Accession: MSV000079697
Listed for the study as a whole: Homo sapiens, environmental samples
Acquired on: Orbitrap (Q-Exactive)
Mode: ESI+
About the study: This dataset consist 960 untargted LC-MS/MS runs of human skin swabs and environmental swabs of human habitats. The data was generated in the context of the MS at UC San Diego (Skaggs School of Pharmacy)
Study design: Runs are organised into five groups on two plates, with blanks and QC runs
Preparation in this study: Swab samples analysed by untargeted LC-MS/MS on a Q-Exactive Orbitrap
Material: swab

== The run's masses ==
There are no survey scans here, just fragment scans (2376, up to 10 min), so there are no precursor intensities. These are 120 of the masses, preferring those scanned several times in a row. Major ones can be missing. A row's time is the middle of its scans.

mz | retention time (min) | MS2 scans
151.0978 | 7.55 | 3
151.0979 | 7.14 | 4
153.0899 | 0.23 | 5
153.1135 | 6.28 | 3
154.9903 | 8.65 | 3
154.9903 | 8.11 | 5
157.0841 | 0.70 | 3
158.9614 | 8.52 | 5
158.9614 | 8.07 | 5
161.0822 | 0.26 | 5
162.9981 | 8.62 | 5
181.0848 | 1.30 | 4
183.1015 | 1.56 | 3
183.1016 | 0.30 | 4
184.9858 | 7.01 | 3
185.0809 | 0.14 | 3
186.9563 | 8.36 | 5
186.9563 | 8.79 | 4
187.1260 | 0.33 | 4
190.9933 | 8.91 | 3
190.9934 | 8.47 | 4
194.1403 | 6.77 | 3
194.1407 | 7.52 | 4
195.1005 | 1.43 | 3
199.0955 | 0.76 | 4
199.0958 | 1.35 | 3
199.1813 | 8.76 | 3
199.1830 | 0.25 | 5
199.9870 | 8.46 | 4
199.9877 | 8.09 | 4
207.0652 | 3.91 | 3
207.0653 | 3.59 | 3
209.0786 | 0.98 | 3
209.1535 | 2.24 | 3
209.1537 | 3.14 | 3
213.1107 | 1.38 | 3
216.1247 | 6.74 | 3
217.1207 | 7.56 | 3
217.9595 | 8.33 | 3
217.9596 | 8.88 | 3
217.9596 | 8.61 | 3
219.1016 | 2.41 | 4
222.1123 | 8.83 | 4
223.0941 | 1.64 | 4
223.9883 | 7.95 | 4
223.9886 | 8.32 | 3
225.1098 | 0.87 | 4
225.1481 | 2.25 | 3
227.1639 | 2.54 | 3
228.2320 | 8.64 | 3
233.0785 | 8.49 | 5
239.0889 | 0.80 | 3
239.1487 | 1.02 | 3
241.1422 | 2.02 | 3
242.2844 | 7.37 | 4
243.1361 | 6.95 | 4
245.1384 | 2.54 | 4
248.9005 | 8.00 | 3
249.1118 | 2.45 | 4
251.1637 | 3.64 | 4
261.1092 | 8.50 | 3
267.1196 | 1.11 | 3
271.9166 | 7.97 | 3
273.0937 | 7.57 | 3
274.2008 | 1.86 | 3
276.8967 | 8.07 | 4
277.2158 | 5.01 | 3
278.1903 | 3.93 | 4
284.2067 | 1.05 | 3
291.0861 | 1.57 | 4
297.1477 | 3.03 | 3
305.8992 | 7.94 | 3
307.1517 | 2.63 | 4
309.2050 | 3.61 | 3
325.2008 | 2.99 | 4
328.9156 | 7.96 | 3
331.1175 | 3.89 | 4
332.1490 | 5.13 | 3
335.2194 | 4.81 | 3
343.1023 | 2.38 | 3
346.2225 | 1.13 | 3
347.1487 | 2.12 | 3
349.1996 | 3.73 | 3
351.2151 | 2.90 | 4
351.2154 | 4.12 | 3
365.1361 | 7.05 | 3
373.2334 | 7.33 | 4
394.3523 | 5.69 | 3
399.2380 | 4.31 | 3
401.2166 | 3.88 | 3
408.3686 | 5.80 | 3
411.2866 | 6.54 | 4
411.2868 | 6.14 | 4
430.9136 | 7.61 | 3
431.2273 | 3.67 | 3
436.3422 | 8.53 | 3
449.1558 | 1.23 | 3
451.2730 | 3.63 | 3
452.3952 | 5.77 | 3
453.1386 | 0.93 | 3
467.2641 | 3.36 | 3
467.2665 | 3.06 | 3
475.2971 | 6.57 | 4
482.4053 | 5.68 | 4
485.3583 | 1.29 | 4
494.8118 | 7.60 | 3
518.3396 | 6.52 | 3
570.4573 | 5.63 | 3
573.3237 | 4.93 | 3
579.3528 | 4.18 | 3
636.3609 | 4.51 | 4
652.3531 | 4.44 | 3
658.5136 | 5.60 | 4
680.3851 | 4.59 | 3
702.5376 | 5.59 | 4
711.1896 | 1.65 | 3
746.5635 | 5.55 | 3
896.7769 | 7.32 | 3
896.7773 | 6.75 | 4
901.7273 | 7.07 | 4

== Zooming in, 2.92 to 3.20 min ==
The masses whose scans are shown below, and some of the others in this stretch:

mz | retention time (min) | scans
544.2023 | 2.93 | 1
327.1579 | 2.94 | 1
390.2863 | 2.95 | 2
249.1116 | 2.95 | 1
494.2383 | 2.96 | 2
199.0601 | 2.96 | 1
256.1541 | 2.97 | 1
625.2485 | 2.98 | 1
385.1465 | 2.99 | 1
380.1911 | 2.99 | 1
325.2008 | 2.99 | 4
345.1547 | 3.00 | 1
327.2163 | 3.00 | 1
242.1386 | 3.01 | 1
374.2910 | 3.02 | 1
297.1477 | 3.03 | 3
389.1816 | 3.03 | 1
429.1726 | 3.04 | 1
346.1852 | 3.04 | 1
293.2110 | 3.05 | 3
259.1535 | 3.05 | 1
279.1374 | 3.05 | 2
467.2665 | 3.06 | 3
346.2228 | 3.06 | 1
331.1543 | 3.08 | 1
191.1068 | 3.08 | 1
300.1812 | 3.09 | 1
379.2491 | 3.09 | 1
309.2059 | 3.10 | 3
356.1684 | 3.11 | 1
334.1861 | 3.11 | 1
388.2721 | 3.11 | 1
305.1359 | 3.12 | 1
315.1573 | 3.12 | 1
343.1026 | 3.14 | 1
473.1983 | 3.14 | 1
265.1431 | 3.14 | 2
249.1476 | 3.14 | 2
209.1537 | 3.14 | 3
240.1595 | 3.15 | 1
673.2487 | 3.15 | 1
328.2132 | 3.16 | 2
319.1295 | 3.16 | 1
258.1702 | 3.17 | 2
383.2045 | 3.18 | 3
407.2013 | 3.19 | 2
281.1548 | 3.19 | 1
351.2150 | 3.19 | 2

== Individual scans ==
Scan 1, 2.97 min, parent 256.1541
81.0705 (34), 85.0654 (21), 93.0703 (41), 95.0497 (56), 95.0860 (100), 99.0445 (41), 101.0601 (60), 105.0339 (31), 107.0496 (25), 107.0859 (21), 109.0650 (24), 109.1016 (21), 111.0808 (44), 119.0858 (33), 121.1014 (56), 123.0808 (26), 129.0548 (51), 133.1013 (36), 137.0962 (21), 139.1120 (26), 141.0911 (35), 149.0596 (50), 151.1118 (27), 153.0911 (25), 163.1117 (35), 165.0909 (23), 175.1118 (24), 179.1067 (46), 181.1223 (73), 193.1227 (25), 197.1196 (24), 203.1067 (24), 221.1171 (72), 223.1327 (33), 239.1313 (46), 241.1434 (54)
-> The ion is C13H22NO4+.
Assigned peaks:
- 81.0705 = C6H9+
- 85.0654 = C5H9O+
- 93.0703 = C7H9+
- 95.0497 = C6H7O+
- 95.0860 = C7H11+
- 99.0445 = C5H7O2+
- 101.0601 = C5H9O2+
- 105.0339 = C7H5O+
- 107.0496 = C7H7O+
- 107.0859 = C8H11+
- 109.0650 = C7H9O+
- 109.1016 = C8H13+
- 111.0808 = C7H11O+
- 119.0858 = C9H11+
- 121.1014 = C9H13+
- 129.0548 = C6H9O3+
- 133.1013 = C10H13+
- 137.0962 = C9H13O+
- 139.1120 = C9H15O+
- 141.0911 = C8H13O2+
- 151.1118 = C10H15O+
- 153.0911 = C9H13O2+
- 163.1117 = C11H15O+
- 165.0909 = C10H13O2+
- 175.1118 = C12H15O+
- 179.1067 = C11H15O2+
- 181.1223 = C11H17O2+
- 193.1227 = C12H17O2+
- 203.1067 = C13H15O2+
- 221.1171 = C13H17O3+

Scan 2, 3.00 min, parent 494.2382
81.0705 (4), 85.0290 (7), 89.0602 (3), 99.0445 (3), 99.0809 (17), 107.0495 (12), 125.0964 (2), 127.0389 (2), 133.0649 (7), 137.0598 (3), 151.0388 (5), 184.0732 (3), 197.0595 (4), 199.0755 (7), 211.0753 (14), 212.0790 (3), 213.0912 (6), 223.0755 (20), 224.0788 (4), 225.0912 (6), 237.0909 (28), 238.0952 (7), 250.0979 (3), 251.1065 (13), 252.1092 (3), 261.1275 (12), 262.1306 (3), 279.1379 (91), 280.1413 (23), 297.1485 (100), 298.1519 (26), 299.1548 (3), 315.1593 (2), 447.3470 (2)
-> C25H36NO9+; most likely C25H32O9 as [M+NH4]+. No structure assigned.
Assigned peaks:
- 85.0290 = C4H5O2+
- 99.0809 = C6H11O+
- 107.0495 = C7H7O+
- 133.0649 = C9H9O+
- 151.0388 = C8H7O3+
- 197.0595 = C13H9O2+
- 199.0755 = C13H11O2+
- 211.0753 = C14H11O2+
- 213.0912 = C14H13O2+
- 223.0755 = C15H11O2+
- 225.0912 = C15H13O2+
- 237.0909 = C16H13O2+
- 251.1065 = C17H15O2+
- 261.1275 = C19H17O+
- 297.1485 = C19H21O3+

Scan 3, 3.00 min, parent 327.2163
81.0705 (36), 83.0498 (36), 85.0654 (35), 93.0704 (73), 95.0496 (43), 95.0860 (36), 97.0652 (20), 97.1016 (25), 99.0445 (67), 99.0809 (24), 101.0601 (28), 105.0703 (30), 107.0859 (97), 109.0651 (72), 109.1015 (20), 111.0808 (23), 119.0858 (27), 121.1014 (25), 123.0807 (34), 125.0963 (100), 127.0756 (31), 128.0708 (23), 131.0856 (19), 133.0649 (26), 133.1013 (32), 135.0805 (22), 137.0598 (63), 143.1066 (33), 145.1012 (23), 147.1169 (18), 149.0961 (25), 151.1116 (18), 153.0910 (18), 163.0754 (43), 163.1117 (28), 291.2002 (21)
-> C18H31O5+; most likely C18H30O5 as [M+H]+. No structure assigned.
Assigned peaks:
- 81.0705 = C6H9+
- 83.0498 = C5H7O+
- 85.0654 = C5H9O+
- 93.0704 = C7H9+
- 95.0496 = C6H7O+
- 95.0860 = C7H11+
- 97.0652 = C6H9O+
- 97.1016 = C7H13+
- 99.0445 = C5H7O2+
- 99.0809 = C6H11O+
- 101.0601 = C5H9O2+
- 105.0703 = C8H9+
- 107.0859 = C8H11+
- 109.0651 = C7H9O+
- 109.1015 = C8H13+
- 111.0808 = C7H11O+
- 119.0858 = C9H11+
- 121.1014 = C9H13+
- 127.0756 = C7H11O2+
- 131.0856 = C10H11+
- 133.0649 = C9H9O+
- 133.1013 = C10H13+
- 137.0598 = C8H9O2+
- 143.1066 = C8H15O2+
- 145.1012 = C11H13+
- 147.1169 = C11H15+
- 149.0961 = C10H13O+
- 151.1116 = C10H15O+
- 153.0910 = C9H13O2+
- 163.0754 = C10H11O2+
- 163.1117 = C11H15O+

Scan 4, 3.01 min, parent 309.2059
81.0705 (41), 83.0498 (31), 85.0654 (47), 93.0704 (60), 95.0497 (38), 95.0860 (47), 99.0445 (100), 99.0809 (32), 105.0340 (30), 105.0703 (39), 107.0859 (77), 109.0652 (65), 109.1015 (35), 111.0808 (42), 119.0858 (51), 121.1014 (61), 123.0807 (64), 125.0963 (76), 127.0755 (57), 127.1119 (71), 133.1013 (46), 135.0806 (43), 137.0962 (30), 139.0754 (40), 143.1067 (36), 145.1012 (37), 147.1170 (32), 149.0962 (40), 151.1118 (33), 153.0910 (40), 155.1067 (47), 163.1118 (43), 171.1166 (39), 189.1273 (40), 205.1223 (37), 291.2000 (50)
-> The ion is C18H29O4+.
Assigned peaks:
- 81.0705 = C6H9+
- 83.0498 = C5H7O+
- 85.0654 = C5H9O+
- 93.0704 = C7H9+
- 95.0497 = C6H7O+
- 95.0860 = C7H11+
- 99.0445 = C5H7O2+
- 99.0809 = C6H11O+
- 105.0340 = C7H5O+
- 105.0703 = C8H9+
- 107.0859 = C8H11+
- 109.0652 = C7H9O+
- 109.1015 = C8H13+
- 111.0808 = C7H11O+
- 119.0858 = C9H11+
- 121.1014 = C9H13+
- 127.0755 = C7H11O2+
- 127.1119 = C8H15O+
- 133.1013 = C10H13+
- 137.0962 = C9H13O+
- 139.0754 = C8H11O2+
- 143.1067 = C8H15O2+
- 145.1012 = C11H13+
- 147.1170 = C11H15+
- 149.0962 = C10H13O+
- 151.1118 = C10H15O+
- 153.0910 = C9H13O2+
- 155.1067 = C9H15O2+
- 163.1118 = C11H15O+
- 189.1273 = C13H17O+
- 205.1223 = C13H17O2+

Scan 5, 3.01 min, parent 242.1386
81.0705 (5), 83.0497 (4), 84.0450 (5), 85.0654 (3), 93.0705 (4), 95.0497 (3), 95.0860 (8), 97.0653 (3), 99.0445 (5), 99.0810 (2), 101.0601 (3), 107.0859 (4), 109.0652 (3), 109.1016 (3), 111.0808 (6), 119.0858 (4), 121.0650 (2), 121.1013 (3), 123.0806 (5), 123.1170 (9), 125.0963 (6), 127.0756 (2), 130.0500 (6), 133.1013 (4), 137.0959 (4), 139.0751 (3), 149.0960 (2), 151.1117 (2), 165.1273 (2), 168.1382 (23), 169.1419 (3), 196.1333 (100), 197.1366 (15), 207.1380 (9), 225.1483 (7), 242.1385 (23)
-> C12H20NO4+; most likely C12H19NO4 as [M+H]+. No structure assigned.
Assigned peaks:
- 81.0705 = C6H9+
- 83.0497 = C5H7O+
- 84.0450 = C4H6NO+
- 95.0860 = C7H11+
- 99.0445 = C5H7O2+
- 111.0808 = C7H11O+
- 123.1170 = C9H15+
- 130.0500 = C5H8NO3+
- 133.1013 = C10H13+
- 168.1382 = C10H18NO+
- 196.1333 = C11H18NO2+
- 242.1385 = C12H20NO4+ (precursor)
Candidates for C12H19NO4 [M+H]+, with the chance of each:
- CCC(C)(C)C(=O)C(=O)N1CCCC1C(=O)O: 0.07
- CCCCCCC(=O)N1C(=O)CCC1C(=O)O (in silico): 0.04
- not listed: 0.89

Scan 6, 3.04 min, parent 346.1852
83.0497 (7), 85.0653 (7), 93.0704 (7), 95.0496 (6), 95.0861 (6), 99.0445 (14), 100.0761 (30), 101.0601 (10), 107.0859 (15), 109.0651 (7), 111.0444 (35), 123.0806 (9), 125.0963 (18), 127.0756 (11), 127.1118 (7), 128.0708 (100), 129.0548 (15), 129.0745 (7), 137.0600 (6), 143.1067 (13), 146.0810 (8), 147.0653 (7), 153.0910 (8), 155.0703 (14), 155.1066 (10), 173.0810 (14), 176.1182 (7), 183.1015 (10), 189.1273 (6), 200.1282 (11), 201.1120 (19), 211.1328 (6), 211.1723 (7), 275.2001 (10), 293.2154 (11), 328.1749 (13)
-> Ion formula probably C16H28NO7+.
Assigned peaks:
- 83.0497 = C5H7O+
- 85.0653 = C5H9O+
- 93.0704 = C7H9+
- 95.0496 = C6H7O+
- 95.0861 = C7H11+
- 99.0445 = C5H7O2+
- 100.0761 = C5H10NO+
- 101.0601 = C5H9O2+
- 107.0859 = C8H11+
- 109.0651 = C7H9O+
- 111.0444 = C6H7O2+
- 127.0756 = C7H11O2+
- 127.1118 = C8H15O+
- 128.0708 = C6H10NO2+
- 129.0548 = C6H9O3+
- 137.0600 = C8H9O2+
- 143.1067 = C8H15O2+
- 146.0810 = C6H12NO3+
- 147.0653 = C6H11O4+
- 153.0910 = C9H13O2+
- 155.0703 = C8H11O3+
- 155.1066 = C9H15O2+
- 173.0810 = C8H13O4+
- 183.1015 = C10H15O3+
- 189.1273 = C13H17O+
- 200.1282 = C10H18NO3+
- 201.1120 = C10H17O4+
- 211.1328 = C12H19O3+
- 328.1749 = C16H26NO6+

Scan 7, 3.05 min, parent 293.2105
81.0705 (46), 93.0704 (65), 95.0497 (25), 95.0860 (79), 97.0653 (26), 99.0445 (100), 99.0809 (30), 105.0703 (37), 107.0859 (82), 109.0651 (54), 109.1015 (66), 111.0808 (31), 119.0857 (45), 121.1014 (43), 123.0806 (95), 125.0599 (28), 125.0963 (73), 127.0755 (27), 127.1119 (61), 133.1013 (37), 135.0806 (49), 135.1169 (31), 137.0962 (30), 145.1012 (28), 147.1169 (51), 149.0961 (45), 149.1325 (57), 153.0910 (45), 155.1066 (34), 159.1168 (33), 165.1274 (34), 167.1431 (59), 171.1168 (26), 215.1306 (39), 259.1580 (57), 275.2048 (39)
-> The ion is C18H29O3+.
Assigned peaks:
- 81.0705 = C6H9+
- 93.0704 = C7H9+
- 95.0497 = C6H7O+
- 95.0860 = C7H11+
- 97.0653 = C6H9O+
- 99.0445 = C5H7O2+
- 99.0809 = C6H11O+
- 105.0703 = C8H9+
- 107.0859 = C8H11+
- 109.0651 = C7H9O+
- 109.1015 = C8H13+
- 111.0808 = C7H11O+
- 119.0857 = C9H11+
- 121.1014 = C9H13+
- 125.0599 = C7H9O2+
- 127.0755 = C7H11O2+
- 127.1119 = C8H15O+
- 133.1013 = C10H13+
- 135.1169 = C10H15+
- 137.0962 = C9H13O+
- 145.1012 = C11H13+
- 147.1169 = C11H15+
- 149.0961 = C10H13O+
- 149.1325 = C11H17+
- 153.0910 = C9H13O2+
- 155.1066 = C9H15O2+
- 159.1168 = C12H15+
- 165.1274 = C11H17O+
- 167.1431 = C11H19O+

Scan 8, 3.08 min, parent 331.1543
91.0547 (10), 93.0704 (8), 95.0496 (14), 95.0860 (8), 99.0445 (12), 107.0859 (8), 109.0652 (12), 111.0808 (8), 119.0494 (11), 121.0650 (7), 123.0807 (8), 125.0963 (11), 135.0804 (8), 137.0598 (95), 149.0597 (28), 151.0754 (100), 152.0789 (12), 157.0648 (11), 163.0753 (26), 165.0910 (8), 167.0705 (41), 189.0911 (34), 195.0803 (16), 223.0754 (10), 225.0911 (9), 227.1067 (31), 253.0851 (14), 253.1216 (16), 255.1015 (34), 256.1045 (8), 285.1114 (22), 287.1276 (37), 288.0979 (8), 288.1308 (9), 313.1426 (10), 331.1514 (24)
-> The ion is C19H23O5+.
Assigned peaks:
- 91.0547 = C7H7+
- 93.0704 = C7H9+
- 95.0496 = C6H7O+
- 95.0860 = C7H11+
- 99.0445 = C5H7O2+
- 107.0859 = C8H11+
- 109.0652 = C7H9O+
- 111.0808 = C7H11O+
- 119.0494 = C8H7O+
- 121.0650 = C8H9O+
- 137.0598 = C8H9O2+
- 149.0597 = C9H9O2+
- 151.0754 = C9H11O2+
- 157.0648 = C11H9O+
- 163.0753 = C10H11O2+
- 165.0910 = C10H13O2+
- 167.0705 = C9H11O3+
- 189.0911 = C12H13O2+
- 195.0803 = C14H11O+
- 225.0911 = C15H13O2+
- 227.1067 = C15H15O2+
- 253.0851 = C16H13O3+
- 253.1216 = C17H17O2+
- 255.1015 = C16H15O3+
- 285.1114 = C17H17O4+
- 287.1276 = C17H19O4+
- 313.1426 = C19H21O4+
- 331.1514 = C19H23O5+ (precursor)

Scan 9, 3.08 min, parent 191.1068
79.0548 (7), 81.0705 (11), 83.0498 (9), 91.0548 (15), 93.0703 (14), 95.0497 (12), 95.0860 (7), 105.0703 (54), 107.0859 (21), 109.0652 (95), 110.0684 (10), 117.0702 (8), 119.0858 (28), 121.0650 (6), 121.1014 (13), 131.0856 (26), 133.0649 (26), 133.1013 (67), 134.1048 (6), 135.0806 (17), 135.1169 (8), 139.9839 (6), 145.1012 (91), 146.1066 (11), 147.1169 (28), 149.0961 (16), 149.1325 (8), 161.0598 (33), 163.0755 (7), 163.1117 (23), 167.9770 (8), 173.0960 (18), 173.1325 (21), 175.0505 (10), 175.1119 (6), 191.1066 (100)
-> The ion is C12H15O2+.
Assigned peaks:
- 79.0548 = C6H7+
- 81.0705 = C6H9+
- 83.0498 = C5H7O+
- 91.0548 = C7H7+
- 93.0703 = C7H9+
- 95.0497 = C6H7O+
- 95.0860 = C7H11+
- 105.0703 = C8H9+
- 107.0859 = C8H11+
- 109.0652 = C7H9O+
- 117.0702 = C9H9+
- 119.0858 = C9H11+
- 121.0650 = C8H9O+
- 121.1014 = C9H13+
- 131.0856 = C10H11+
- 133.0649 = C9H9O+
- 133.1013 = C10H13+
- 135.1169 = C10H15+
- 145.1012 = C11H13+
- 147.1169 = C11H15+
- 149.0961 = C10H13O+
- 161.0598 = C10H9O2+
- 163.0755 = C10H11O2+
- 163.1117 = C11H15O+
- 173.0960 = C12H13O+
- 191.1066 = C12H15O2+ (precursor)

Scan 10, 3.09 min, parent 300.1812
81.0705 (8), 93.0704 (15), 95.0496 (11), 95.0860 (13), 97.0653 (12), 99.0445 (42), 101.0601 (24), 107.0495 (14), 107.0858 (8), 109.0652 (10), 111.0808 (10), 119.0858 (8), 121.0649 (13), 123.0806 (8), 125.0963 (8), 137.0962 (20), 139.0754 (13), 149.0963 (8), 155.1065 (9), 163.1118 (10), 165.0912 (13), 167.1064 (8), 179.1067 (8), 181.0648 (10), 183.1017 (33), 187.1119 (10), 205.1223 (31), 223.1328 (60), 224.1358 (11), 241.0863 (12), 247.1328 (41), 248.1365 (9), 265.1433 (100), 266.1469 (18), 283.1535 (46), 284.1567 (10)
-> C15H26NO5+; most likely C15H22O5 as [M+NH4]+. No structure assigned.
Assigned peaks:
- 81.0705 = C6H9+
- 93.0704 = C7H9+
- 95.0496 = C6H7O+
- 95.0860 = C7H11+
- 97.0653 = C6H9O+
- 99.0445 = C5H7O2+
- 101.0601 = C5H9O2+
- 107.0495 = C7H7O+
- 107.0858 = C8H11+
- 109.0652 = C7H9O+
- 111.0808 = C7H11O+
- 119.0858 = C9H11+
- 121.0649 = C8H9O+
- 137.0962 = C9H13O+
- 139.0754 = C8H11O2+
- 149.0963 = C10H13O+
- 155.1065 = C9H15O2+
- 163.1118 = C11H15O+
- 165.0912 = C10H13O2+
- 167.1064 = C10H15O2+
- 179.1067 = C11H15O2+
- 183.1017 = C10H15O3+
- 187.1119 = C13H15O+
- 205.1223 = C13H17O2+
- 223.1328 = C13H19O3+
- 247.1328 = C15H19O3+
- 265.1433 = C15H21O4+
- 283.1535 = C15H23O5+

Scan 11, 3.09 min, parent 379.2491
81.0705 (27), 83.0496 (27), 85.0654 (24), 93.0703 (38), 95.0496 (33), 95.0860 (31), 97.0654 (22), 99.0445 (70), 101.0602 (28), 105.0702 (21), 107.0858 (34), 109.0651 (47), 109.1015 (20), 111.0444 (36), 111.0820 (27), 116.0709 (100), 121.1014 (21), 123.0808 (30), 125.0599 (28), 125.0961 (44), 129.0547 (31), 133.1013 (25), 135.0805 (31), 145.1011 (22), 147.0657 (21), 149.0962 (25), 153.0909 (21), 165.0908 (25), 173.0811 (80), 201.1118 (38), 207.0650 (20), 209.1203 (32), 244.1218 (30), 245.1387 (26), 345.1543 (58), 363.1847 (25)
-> Low-mass fragments fit 145.1011 C11H13+, 133.1013 C10H13+, 125.0599 C7H9O2+, 121.1014 C9H13+, 116.0709 C5H10NO2+, 111.0444 C6H7O2+, 109.1015 C8H13+, 109.0651 C7H9O+, 107.0858 C8H11+, 105.0702 C8H9+, 101.0602 C5H9O2+, 99.0445 C5H7O2+, 97.0654 C6H9O+, 95.0860 C7H11+, 95.0496 C6H7O+, 93.0703 C7H9+, 85.0654 C5H9O+, 83.0496 C5H7O+, 81.0705 C6H9+. Formula: undetermined. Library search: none.

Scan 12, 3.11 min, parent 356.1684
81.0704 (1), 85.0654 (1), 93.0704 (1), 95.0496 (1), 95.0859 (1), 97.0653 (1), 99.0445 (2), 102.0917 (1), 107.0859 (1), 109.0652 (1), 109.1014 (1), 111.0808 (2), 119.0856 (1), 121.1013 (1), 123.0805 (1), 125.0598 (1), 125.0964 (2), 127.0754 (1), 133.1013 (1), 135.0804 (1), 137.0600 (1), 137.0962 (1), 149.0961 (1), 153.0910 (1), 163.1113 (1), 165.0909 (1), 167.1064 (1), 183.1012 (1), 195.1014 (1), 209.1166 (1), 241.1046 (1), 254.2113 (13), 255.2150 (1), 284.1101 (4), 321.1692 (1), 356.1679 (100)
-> The ion is C15H27NNaO7+. Another ion of the same compound would help confirm this.

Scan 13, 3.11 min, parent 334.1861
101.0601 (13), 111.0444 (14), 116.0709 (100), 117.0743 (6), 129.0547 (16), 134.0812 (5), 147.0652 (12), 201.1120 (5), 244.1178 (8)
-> C15H28NO7+; most likely C15H27NO7 as [M+H]+. No structure assigned.
Assigned peaks:
- 101.0601 = C5H9O2+
- 111.0444 = C6H7O2+
- 116.0709 = C5H10NO2+
- 129.0547 = C6H9O3+
- 134.0812 = C5H12NO3+
- 147.0652 = C6H11O4+
- 201.1120 = C10H17O4+
- 244.1178 = C11H18NO5+

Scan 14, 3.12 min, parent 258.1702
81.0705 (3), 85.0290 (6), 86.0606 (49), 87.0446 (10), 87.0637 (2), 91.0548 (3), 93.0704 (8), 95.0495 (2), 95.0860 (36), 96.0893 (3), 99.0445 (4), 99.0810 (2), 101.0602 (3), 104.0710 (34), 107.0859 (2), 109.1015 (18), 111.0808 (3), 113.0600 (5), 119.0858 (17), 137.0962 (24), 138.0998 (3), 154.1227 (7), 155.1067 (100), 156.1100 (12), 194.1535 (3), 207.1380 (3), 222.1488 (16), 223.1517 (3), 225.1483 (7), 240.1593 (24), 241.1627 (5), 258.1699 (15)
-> C13H24NO4+; most likely C13H23NO4 as [M+H]+. No structure assigned.
Assigned peaks:
- 85.0290 = C4H5O2+
- 86.0606 = C4H8NO+
- 87.0446 = C4H7O2+
- 93.0704 = C7H9+
- 95.0860 = C7H11+
- 104.0710 = C4H10NO2+
- 109.1015 = C8H13+
- 113.0600 = C6H9O2+
- 119.0858 = C9H11+
- 137.0962 = C9H13O+
- 154.1227 = C9H16NO+
- 155.1067 = C9H15O2+
- 222.1488 = C13H20NO2+
- 240.1593 = C13H22NO3+
- 258.1699 = C13H24NO4+ (precursor)

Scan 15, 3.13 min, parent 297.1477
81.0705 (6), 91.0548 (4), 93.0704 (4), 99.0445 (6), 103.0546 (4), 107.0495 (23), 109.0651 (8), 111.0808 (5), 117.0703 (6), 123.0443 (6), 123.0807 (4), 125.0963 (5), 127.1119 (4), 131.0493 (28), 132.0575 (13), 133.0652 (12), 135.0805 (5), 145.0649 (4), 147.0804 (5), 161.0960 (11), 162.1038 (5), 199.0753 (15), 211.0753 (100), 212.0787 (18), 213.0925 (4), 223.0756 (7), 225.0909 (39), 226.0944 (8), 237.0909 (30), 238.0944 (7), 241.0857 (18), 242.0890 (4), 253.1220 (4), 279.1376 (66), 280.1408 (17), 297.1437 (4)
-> C19H21O3+; most likely C19H20O3 as [M+H]+. No structure assigned.
Assigned peaks:
- 81.0705 = C6H9+
- 99.0445 = C5H7O2+
- 103.0546 = C8H7+
- 107.0495 = C7H7O+
- 109.0651 = C7H9O+
- 111.0808 = C7H11O+
- 117.0703 = C9H9+
- 123.0443 = C7H7O2+
- 131.0493 = C9H7O+
- 132.0575 = C9H8O+•
- 133.0652 = C9H9O+
- 145.0649 = C10H9O+
- 147.0804 = C10H11O+
- 161.0960 = C11H13O+
- 199.0753 = C13H11O2+
- 211.0753 = C14H11O2+
- 223.0756 = C15H11O2+
- 225.0909 = C15H13O2+
- 237.0909 = C16H13O2+
- 241.0857 = C15H13O3+
- 279.1376 = C19H19O2+
Candidates for C19H20O3 [M+H]+, with the chance of each:
- Acerogenin L, O=C1CCCCc2ccc(cc2)Oc2cc(ccc2O)CC1: 0.06
- Oc1ccc2cc1Oc1ccc(cc1)CCC(O)CCC=C2 (in silico): 0.04
- not listed: 0.90

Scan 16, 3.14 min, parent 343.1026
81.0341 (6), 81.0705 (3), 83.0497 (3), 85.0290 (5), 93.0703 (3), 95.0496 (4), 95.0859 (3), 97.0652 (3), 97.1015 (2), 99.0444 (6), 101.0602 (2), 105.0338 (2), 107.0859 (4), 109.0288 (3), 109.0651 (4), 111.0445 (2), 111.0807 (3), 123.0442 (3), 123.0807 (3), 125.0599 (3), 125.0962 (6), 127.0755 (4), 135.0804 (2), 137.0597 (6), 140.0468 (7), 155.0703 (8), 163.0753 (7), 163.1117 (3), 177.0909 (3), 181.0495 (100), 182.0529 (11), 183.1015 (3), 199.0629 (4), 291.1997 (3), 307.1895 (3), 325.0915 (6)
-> The ion is C15H19O9+.
Assigned peaks:
- 81.0341 = C5H5O+
- 85.0290 = C4H5O2+
- 95.0496 = C6H7O+
- 99.0444 = C5H7O2+
- 109.0651 = C7H9O+
- 127.0755 = C7H11O2+
- 137.0597 = C8H9O2+
- 155.0703 = C8H11O3+
- 163.0753 = C10H11O2+
- 181.0495 = C9H9O4+
- 325.0915 = C15H17O8+

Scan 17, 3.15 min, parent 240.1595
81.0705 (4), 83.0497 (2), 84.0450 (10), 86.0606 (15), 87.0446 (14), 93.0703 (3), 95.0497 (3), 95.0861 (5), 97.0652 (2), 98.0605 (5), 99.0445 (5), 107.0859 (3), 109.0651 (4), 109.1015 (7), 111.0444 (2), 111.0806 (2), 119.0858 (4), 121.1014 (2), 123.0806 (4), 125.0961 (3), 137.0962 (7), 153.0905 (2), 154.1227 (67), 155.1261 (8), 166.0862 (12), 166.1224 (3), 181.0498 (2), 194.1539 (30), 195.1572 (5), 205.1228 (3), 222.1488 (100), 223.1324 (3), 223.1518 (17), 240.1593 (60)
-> Comes out with scan 14, and together they fit one molecule, C13H23NO4, as [M+H]+ there and [M+H-H2O]+ here. The ion is then C13H22NO3+.
Assigned peaks:
- 84.0450 = C4H6NO+
- 86.0606 = C4H8NO+
- 87.0446 = C4H7O2+
- 95.0861 = C7H11+
- 98.0605 = C5H8NO+
- 99.0445 = C5H7O2+
- 109.1015 = C8H13+
- 119.0858 = C9H11+
- 137.0962 = C9H13O+
- 154.1227 = C9H16NO+
- 166.0862 = C9H12NO2+
- 194.1539 = C12H20NO+
- 222.1488 = C13H20NO2+
- 240.1593 = C13H22NO3+ (precursor)

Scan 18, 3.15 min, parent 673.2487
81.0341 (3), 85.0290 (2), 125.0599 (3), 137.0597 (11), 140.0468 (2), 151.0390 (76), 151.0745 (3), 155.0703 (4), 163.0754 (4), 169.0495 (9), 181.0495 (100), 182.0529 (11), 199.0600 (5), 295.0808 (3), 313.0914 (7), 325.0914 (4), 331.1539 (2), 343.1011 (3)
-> The ion is C34H41O14+.
Assigned peaks:
- 137.0597 = C8H9O2+
- 151.0390 = C8H7O3+
- 169.0495 = C8H9O4+
- 181.0495 = C9H9O4+
- 199.0600 = C9H11O5+
- 313.0914 = C14H17O8+

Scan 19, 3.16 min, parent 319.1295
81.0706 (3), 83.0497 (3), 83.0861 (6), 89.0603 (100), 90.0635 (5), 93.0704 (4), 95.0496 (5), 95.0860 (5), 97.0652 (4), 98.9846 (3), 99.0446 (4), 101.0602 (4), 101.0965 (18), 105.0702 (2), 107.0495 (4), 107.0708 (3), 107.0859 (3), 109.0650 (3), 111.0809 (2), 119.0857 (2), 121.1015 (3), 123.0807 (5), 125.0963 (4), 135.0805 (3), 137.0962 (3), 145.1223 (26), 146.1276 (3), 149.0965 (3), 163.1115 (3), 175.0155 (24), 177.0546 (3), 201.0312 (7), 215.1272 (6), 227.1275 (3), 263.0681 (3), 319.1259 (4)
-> C19H20NaO3+; most likely C19H20O3 as [M+Na]+. No structure assigned. Another ion of the same compound would help confirm this.
Assigned peaks:
- 83.0861 = C6H11+
- 95.0496 = C6H7O+
- 95.0860 = C7H11+
- 99.0446 = C5H7O2+
- 101.0965 = C6H13O+
- 107.0495 = C7H7O+

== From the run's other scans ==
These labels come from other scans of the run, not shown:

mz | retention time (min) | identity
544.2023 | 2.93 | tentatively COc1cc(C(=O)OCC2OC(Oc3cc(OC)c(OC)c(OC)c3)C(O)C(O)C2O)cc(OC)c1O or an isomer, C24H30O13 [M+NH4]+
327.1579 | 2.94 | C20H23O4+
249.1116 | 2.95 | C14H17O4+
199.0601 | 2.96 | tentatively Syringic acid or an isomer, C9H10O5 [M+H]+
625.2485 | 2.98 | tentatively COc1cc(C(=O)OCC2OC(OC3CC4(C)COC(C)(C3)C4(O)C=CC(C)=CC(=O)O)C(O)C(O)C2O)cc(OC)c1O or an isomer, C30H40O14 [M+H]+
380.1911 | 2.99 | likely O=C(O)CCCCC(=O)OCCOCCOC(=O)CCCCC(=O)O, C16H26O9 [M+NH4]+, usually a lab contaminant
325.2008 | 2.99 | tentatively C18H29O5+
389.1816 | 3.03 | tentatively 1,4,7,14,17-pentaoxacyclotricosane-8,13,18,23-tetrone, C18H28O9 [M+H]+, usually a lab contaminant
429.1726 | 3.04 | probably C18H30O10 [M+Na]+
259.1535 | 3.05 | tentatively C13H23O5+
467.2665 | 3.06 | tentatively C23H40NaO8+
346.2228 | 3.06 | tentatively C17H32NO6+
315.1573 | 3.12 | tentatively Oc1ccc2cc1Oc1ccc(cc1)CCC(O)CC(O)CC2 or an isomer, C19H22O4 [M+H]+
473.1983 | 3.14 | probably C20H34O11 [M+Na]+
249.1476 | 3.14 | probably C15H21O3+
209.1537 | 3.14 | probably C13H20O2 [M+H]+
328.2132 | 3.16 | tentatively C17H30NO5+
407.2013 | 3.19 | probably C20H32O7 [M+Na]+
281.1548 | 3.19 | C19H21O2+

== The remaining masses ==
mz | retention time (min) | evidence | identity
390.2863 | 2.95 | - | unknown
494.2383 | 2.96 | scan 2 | probably C25H32O9 [M+NH4]+
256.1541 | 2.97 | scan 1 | C13H22NO4+
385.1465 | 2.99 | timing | probably [M+Na]+ of the molecule that gives 380.1911 (likely O=C(O)CCCCC(=O)OCCOCCOC(=O)CCCCC(=O)O), usually a lab contaminant
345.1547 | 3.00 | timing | probably [M+H-H2O]+ of the molecule that gives 380.1911 (likely O=C(O)CCCCC(=O)OCCOCCOC(=O)CCCCC(=O)O), usually a lab contaminant
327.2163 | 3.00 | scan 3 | probably C18H30O5 [M+H]+
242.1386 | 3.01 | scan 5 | probably C12H19NO4 [M+H]+
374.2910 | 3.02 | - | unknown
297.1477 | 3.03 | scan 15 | probably C19H20O3 [M+H]+
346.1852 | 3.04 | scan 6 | tentatively C16H28NO7+
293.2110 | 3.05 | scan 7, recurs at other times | C18H29O3+ (perhaps background, or a peak's tail)
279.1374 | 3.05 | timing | probably [M+H-H2O]+ of the molecule that gives 297.1477 (C19H20O3)
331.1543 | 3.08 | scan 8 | C19H23O5+
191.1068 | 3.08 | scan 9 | C12H15O2+
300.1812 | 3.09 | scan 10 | probably C15H22O5 [M+NH4]+
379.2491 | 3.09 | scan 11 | unknown
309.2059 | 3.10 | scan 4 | C18H29O4+
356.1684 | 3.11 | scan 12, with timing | probably [M+Na]+ of the molecule that gives 334.1861 (C15H27NO7)
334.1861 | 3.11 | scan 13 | probably C15H27NO7 [M+H]+
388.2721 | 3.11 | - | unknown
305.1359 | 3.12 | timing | probably [M+Na]+ of the molecule that gives 300.1812 (C15H22O5)
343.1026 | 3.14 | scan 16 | C15H19O9+
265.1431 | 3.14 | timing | probably [M+H-H2O]+ of the molecule that gives 300.1812 (C15H22O5)
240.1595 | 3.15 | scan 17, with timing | probably [M+H-H2O]+ of the molecule that gives 258.1702 (C13H23NO4)
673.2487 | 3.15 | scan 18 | C34H41O14+
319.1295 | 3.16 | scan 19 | probably C19H20O3 [M+Na]+
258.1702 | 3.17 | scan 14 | probably C13H23NO4 [M+H]+
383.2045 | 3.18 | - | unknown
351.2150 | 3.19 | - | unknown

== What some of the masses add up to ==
- At 2.99 min, 3 masses probably come from one molecule, likely O=C(O)CCCCC(=O)OCCOCCOC(=O)CCCCC(=O)O (C16H26O9), usually a lab contaminant: 380.1911 [M+NH4]+, 385.1465 [M+Na]+ and 345.1547 [M+H-H2O]+.
- At 3.03 min, 2 masses probably come from one molecule, C19H20O3: 297.1477 [M+H]+ and 279.1374 [M+H-H2O]+.
- At 3.09 min, 3 masses probably come from one molecule, C15H22O5: 300.1812 [M+NH4]+, 305.1359 [M+Na]+ and 265.1431 [M+H-H2O]+.
- At 3.11 min, 2 masses probably come from one molecule, C15H27NO7: 334.1861 [M+H]+ and 356.1684 [M+Na]+.
- At 3.17 min, 2 masses probably come from one molecule, C13H23NO4: 258.1702 [M+H]+ and 240.1595 [M+H-H2O]+.